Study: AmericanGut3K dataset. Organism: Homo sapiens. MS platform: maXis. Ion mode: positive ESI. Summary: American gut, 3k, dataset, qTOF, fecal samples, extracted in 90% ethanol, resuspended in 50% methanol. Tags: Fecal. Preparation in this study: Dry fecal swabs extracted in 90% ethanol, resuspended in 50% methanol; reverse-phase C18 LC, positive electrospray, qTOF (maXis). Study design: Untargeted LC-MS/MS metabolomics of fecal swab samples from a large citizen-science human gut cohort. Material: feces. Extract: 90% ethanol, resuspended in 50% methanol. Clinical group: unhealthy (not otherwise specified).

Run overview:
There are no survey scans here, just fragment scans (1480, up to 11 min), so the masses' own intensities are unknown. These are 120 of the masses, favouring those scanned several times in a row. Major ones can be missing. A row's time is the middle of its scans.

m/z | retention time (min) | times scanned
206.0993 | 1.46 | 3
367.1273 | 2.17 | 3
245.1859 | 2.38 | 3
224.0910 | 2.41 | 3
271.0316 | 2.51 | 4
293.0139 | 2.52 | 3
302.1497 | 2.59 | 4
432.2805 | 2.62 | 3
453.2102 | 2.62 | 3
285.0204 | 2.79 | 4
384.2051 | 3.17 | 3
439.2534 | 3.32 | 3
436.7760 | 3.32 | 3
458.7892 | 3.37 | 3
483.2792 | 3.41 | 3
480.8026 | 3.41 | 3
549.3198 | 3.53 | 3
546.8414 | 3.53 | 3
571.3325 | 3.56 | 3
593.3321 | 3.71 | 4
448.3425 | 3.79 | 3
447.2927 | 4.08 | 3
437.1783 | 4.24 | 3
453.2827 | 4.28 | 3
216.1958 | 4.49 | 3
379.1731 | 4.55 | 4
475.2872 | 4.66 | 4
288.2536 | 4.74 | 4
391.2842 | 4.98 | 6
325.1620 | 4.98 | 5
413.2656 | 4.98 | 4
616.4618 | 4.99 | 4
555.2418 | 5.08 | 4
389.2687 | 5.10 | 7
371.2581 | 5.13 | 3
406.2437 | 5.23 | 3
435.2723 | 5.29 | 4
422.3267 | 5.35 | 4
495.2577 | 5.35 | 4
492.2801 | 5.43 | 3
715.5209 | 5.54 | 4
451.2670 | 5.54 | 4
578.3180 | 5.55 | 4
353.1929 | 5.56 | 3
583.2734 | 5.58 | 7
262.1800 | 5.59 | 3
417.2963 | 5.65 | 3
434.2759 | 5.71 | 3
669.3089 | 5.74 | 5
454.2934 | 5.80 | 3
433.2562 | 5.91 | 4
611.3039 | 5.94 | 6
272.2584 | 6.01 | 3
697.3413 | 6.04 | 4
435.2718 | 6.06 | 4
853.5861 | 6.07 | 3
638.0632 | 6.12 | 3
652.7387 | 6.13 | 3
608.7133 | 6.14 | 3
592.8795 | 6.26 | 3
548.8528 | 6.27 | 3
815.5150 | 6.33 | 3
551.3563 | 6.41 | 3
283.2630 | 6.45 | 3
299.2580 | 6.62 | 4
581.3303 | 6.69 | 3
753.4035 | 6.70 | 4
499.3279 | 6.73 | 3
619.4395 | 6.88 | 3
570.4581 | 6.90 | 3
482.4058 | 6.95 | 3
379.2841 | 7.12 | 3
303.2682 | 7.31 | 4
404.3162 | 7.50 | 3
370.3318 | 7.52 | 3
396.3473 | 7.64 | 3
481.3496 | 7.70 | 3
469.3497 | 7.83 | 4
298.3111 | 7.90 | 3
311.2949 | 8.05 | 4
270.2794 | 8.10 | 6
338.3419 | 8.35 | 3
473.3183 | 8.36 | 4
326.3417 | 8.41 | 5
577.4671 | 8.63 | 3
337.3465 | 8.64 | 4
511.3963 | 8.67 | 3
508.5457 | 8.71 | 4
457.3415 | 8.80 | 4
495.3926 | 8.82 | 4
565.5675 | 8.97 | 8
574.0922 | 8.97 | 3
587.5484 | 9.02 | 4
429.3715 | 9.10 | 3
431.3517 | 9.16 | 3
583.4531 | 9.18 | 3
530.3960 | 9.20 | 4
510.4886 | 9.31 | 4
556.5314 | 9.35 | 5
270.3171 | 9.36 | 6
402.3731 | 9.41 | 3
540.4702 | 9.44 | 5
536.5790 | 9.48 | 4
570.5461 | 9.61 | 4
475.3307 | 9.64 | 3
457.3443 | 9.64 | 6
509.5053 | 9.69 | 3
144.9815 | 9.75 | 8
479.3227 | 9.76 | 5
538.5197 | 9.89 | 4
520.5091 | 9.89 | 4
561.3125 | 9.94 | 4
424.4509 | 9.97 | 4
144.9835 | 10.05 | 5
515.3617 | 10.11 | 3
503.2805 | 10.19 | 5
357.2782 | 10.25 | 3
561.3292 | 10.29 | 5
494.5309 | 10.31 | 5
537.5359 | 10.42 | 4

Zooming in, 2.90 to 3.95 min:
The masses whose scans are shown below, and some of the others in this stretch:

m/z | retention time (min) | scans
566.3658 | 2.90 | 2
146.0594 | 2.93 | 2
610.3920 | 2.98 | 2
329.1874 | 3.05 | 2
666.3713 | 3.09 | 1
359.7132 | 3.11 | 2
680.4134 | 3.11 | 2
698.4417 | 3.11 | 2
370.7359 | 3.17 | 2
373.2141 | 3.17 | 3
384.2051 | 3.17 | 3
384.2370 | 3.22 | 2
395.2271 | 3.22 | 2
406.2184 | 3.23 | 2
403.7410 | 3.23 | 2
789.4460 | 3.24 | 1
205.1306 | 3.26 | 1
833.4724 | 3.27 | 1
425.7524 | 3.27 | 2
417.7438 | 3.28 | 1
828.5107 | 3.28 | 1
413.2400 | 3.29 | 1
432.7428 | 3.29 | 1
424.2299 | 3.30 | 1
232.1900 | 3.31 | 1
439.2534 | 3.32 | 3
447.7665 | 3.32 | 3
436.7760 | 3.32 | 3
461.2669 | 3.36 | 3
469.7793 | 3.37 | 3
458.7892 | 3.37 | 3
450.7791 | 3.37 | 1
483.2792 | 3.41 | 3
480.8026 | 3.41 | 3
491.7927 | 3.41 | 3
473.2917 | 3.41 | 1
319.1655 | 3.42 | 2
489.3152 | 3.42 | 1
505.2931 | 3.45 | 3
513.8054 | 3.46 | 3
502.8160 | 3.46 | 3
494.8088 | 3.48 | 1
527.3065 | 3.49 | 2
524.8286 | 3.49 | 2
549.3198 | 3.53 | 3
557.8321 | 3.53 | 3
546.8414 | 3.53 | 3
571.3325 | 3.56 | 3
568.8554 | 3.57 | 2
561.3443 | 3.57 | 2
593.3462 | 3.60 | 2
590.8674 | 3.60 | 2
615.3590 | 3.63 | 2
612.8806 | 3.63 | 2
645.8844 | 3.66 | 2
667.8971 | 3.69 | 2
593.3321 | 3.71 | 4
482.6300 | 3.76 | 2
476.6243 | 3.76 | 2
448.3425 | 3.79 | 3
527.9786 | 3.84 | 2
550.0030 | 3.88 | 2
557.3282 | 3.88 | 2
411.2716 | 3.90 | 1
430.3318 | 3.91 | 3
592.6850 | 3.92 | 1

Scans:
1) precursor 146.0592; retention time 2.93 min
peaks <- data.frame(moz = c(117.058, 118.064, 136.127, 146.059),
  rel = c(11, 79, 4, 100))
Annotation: Composition C9H8NO+; not identified further. Confidence 1.00.
Assigned peaks:
- 117.058: C8H7N+•
- 118.064: C8H8N+ (CO lost)
- 146.059: C9H8NO+ (precursor)

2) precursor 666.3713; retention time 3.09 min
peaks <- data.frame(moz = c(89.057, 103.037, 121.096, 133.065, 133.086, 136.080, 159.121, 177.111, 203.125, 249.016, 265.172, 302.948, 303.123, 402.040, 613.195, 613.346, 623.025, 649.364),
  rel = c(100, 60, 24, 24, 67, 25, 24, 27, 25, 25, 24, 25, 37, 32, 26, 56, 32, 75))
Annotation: Ion formula probably C31H56NO14+. This spectrum alone may not be enough to confirm it.

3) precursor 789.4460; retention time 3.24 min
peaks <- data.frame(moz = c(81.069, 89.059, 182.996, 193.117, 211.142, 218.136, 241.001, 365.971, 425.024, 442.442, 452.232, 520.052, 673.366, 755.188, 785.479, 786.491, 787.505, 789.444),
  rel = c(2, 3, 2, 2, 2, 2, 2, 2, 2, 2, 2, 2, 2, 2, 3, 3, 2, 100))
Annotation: Ion formula probably C34H70NaO18+. This ion alone may not settle the call.

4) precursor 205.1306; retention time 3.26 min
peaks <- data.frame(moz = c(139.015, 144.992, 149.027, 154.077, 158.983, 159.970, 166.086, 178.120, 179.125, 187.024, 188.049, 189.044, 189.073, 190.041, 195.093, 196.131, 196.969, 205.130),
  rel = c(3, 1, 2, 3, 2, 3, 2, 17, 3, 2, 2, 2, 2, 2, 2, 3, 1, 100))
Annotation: Composition C10H18N2NaO+; not identified further. This scan alone may not settle the call.

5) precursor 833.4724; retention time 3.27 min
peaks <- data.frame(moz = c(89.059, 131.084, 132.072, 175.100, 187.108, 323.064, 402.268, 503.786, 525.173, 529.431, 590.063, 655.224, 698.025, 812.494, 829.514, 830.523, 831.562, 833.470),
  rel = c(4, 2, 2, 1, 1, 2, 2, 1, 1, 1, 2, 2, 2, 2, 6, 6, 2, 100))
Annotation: Ion formula probably C36H74NaO19+. This ion alone may not settle the call.

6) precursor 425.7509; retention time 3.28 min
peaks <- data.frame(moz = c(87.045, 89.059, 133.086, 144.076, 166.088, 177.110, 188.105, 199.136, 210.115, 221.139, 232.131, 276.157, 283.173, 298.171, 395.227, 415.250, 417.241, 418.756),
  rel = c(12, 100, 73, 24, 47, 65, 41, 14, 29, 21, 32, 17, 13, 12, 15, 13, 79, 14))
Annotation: Low-mass fragments fit 144.076 C5H10N3O2+, 133.086 C6H13O3+, 89.059 C4H9O2+, 87.045 C4H7O2+.

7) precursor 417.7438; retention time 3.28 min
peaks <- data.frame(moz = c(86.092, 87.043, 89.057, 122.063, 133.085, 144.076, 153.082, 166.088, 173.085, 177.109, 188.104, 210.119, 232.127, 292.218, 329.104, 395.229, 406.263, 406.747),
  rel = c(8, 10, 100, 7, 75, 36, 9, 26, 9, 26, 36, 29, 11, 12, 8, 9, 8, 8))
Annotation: Low-mass fragments fit 144.076 C5H10N3O2+, 87.043 C4H7O2+.

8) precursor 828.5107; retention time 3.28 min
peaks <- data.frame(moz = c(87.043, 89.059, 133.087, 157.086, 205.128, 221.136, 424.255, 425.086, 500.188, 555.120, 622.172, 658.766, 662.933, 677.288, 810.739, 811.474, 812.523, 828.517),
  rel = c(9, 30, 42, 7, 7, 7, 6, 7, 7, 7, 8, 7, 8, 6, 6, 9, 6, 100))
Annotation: Ion formula probably C36H78NO19+. This scan alone may not settle the call.

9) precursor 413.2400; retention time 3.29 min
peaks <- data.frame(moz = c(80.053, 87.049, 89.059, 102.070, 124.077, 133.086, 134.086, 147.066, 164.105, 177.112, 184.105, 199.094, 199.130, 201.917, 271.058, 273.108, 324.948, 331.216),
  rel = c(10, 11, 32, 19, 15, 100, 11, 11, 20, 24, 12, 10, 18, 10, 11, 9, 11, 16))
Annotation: Low-mass fragments fit 133.086 C6H13O3+, 89.059 C4H9O2+.

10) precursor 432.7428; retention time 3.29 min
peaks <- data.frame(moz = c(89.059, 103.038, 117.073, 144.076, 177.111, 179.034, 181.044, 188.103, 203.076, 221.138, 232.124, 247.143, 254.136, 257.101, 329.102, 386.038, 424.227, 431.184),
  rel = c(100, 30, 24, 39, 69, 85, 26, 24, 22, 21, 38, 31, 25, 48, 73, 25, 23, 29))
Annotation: Low-mass fragments fit 144.076 C5H10N3O2+, 103.038 C4H7O3+, 89.059 C4H9O2+.

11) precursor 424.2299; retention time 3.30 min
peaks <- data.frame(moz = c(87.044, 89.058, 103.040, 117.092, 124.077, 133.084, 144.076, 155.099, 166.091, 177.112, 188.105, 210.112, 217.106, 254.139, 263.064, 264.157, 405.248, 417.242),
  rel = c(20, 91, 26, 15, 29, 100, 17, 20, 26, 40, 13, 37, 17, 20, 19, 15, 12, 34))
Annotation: Low-mass fragments fit 103.040 C4H7O3+, 87.044 C4H7O2+.

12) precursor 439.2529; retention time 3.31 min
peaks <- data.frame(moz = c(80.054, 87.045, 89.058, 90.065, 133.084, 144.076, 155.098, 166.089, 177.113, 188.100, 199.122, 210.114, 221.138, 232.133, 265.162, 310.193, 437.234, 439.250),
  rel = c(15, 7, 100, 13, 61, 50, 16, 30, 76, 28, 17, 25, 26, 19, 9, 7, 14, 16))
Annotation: Low-mass fragments fit 144.076 C5H10N3O2+, 87.045 C4H7O2+.

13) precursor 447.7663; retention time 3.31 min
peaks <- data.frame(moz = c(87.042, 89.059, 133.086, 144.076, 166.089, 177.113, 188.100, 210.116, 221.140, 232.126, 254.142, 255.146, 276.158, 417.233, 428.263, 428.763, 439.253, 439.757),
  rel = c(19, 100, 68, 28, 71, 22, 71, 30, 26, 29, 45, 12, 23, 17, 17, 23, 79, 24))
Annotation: Low-mass fragments fit 144.076 C5H10N3O2+, 133.086 C6H13O3+, 89.059 C4H9O2+.

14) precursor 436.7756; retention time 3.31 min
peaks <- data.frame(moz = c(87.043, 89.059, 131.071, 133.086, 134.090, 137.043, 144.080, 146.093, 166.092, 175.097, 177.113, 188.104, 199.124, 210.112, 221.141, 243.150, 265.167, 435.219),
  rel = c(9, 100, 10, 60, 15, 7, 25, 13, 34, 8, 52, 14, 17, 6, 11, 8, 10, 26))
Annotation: Low-mass fragments fit 133.086 C6H13O3+, 131.071 C6H11O3+, 89.059 C4H9O2+, 87.043 C4H7O2+.

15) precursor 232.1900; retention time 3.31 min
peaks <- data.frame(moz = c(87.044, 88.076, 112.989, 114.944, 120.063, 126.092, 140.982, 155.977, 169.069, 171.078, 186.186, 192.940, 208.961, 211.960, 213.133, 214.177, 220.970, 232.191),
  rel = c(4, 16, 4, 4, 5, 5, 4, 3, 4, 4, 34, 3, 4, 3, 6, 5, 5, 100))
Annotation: Ion C12H26NO3+, likely [M+H]+ of C12H25NO3; structure open. Confidence 0.82.
Assigned peaks:
- 87.044: C4H7O2+ (C8H19NO lost)
- 88.076: C4H10NO+ (C8H16O2 lost)
- 126.092: C7H12NO+
- 186.186: C11H24NO+ (CH2O2 lost)
- 232.191: C12H26NO3+ (precursor)
Chance of each structure for C12H25NO3 [M+H]+:
- 2-(2-hydroxyethylamino)decanoic acid, CCCCCCCCC(NCCO)C(=O)O (5%)
- 2-(6-hydroxyhexylamino)-4-methylpentanoic acid, CC(C)CC(NCCCCCCO)C(=O)O (5%)
- something else (90%)

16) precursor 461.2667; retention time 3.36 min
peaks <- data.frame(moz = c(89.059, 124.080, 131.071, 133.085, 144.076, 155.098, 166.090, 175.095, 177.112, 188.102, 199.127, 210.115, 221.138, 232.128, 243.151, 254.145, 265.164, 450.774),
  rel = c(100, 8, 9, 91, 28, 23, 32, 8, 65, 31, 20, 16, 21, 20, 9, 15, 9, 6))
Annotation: Low-mass fragments fit 131.071 C6H11O3+, 89.059 C4H9O2+.

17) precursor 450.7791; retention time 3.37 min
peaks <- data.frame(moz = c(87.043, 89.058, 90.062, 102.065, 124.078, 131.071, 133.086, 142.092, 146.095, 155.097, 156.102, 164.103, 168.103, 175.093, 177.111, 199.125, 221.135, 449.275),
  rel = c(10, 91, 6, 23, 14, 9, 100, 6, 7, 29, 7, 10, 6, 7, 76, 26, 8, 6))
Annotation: Low-mass fragments fit 131.071 C6H11O3+, 102.065 C3H8N3O+, 87.043 C4H7O2+.

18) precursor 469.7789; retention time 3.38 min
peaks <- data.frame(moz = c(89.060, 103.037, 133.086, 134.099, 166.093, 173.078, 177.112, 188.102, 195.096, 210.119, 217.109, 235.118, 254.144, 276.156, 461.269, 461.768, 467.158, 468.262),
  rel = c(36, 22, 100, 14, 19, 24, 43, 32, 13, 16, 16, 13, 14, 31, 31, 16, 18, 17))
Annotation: Low-mass fragments fit 89.060 C4H9O2+.

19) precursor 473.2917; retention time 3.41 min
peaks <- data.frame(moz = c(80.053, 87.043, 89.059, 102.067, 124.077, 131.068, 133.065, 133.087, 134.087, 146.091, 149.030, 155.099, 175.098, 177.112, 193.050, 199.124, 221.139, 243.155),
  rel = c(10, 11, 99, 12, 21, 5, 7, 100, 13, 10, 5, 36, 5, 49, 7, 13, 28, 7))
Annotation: Low-mass fragments fit 146.091 C5H12N3O2+, 89.059 C4H9O2+, 87.043 C4H7O2+.

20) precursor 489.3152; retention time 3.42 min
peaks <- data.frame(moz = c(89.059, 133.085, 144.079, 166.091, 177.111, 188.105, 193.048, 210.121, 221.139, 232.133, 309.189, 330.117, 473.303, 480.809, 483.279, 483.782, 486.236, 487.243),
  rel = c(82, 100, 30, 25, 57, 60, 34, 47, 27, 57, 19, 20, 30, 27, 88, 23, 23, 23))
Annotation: Low-mass fragments fit 89.059 C4H9O2+.

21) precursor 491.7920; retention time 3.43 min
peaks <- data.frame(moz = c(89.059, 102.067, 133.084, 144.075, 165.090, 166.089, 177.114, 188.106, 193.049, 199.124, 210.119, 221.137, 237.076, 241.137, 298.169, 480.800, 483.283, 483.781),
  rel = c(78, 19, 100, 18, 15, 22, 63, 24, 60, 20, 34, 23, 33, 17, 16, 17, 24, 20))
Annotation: Low-mass fragments fit 144.075 C5H10N3O2+, 89.059 C4H9O2+.

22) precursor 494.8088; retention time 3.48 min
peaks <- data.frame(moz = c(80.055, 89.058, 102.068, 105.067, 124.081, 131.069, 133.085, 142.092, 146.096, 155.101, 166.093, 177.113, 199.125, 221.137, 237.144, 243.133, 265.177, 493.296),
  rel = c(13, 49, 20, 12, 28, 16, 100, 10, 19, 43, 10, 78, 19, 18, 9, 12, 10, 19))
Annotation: Low-mass fragments fit 146.096 C10H12N+.

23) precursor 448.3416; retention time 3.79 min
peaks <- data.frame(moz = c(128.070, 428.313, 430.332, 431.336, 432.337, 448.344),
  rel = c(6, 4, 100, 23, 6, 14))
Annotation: Composition C27H46NO4+; not identified further. Confidence 1.00. Likely class: Steroids and steroid derivatives.
Assigned peaks:
- 128.070: C6H10NO2+
- 430.332: C27H44NO3+ (H2O lost)
- 448.344: C27H46NO4+ (precursor)

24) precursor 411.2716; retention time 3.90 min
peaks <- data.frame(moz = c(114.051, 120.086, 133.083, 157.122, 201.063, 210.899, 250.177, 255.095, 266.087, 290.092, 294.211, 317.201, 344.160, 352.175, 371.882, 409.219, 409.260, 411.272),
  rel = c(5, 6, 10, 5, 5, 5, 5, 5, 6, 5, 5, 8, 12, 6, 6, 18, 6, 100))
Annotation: Low-mass fragments fit 157.122 C9H17O2+.

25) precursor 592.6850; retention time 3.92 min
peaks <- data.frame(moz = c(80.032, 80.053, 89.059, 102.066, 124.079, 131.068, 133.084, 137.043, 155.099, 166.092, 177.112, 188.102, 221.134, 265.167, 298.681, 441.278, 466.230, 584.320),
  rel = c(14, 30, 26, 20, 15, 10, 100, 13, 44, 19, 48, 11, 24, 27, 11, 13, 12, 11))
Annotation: Low-mass fragments fit 89.059 C4H9O2+.

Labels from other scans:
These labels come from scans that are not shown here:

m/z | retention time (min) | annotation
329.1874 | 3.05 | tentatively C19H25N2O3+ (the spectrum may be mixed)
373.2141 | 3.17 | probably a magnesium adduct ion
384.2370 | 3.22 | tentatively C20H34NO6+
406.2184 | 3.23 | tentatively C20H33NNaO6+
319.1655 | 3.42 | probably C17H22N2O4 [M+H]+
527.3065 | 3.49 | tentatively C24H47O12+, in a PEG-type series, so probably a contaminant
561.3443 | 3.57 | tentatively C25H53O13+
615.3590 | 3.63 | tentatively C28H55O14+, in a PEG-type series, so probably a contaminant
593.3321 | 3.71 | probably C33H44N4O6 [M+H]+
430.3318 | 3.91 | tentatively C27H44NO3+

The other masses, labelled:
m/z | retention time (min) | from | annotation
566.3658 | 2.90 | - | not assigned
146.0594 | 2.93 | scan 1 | C9H8NO+
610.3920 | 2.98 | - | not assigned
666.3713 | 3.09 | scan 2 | tentatively C31H56NO14+
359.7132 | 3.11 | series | probably a PEG-type polymer or detergent, in a series with steps of C2H4O
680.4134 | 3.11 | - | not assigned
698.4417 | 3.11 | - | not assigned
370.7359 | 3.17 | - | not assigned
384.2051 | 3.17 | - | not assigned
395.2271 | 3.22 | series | probably a PEG-type polymer or detergent, in a series with steps of C2H4O
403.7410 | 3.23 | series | probably a PEG-type polymer or detergent, in a series with steps of C2H4O
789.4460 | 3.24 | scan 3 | tentatively C34H70NaO18+
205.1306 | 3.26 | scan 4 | probably C10H18N2NaO+
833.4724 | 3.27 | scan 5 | tentatively C36H74NaO19+
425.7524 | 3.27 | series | probably a PEG-type polymer or detergent, in a series with steps of C2H4O
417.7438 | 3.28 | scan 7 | not assigned
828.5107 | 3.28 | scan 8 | tentatively C36H78NO19+
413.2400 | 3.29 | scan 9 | not assigned
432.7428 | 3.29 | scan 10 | not assigned
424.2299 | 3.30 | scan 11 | not assigned
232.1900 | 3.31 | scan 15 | probably C12H25NO3 [M+H]+
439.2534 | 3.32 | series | probably a PEG-type polymer or detergent, in a series with steps of C2H4O
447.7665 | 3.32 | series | probably a PEG-type polymer or detergent, in a series with steps of C2H4O
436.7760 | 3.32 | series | probably a PEG-type polymer or detergent, in a series with steps of C2H4O
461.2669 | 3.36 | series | probably a PEG-type polymer or detergent, in a series with steps of C2H4O
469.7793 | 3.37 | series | probably a PEG-type polymer or detergent, in a series with steps of C2H4O
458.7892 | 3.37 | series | probably a PEG-type polymer or detergent, in a series with steps of C2H4O
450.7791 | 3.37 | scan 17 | not assigned
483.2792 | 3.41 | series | probably a PEG-type polymer or detergent, in a series with steps of C2H4O
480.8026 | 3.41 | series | probably a PEG-type polymer or detergent, in a series with steps of C2H4O
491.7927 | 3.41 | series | probably a PEG-type polymer or detergent, in a series with steps of C2H4O
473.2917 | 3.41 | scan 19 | not assigned
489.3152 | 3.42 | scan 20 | not assigned
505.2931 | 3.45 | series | probably a PEG-type polymer or detergent, in a series with steps of C2H4O
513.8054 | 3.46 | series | probably a PEG-type polymer or detergent, in a series with steps of C2H4O
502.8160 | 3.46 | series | probably a PEG-type polymer or detergent, in a series with steps of C2H4O
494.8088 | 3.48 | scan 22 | not assigned
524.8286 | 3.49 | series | probably a PEG-type polymer or detergent, in a series with steps of C2H4O
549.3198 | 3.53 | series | probably a PEG-type polymer or detergent, in a series with steps of C2H4O
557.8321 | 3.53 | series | probably a PEG-type polymer or detergent, in a series with steps of C2H4O
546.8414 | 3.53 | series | probably a PEG-type polymer or detergent, in a series with steps of C2H4O
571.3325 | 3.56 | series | probably a PEG-type polymer or detergent, in a series with steps of C2H4O
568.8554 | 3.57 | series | probably a PEG-type polymer or detergent, in a series with steps of C2H4O
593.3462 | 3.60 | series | probably a PEG-type polymer or detergent, in a series with steps of C2H4O
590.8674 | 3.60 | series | probably a PEG-type polymer or detergent, in a series with steps of C2H4O
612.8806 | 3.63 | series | probably a PEG-type polymer or detergent, in a series with steps of C2H4O
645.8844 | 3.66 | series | probably a PEG-type polymer or detergent, in a series with steps of C2H4O
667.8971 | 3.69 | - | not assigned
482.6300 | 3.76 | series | probably a PEG-type polymer or detergent, in a series with steps of C2H4O
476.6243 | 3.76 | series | probably a PEG-type polymer or detergent, in a series with steps of C2H4O
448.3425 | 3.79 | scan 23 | C27H46NO4+
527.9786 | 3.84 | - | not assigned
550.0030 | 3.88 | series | probably a PEG-type polymer or detergent, in a series with steps of C2H4O
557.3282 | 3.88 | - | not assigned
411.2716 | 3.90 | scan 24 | not assigned
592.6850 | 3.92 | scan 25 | not assigned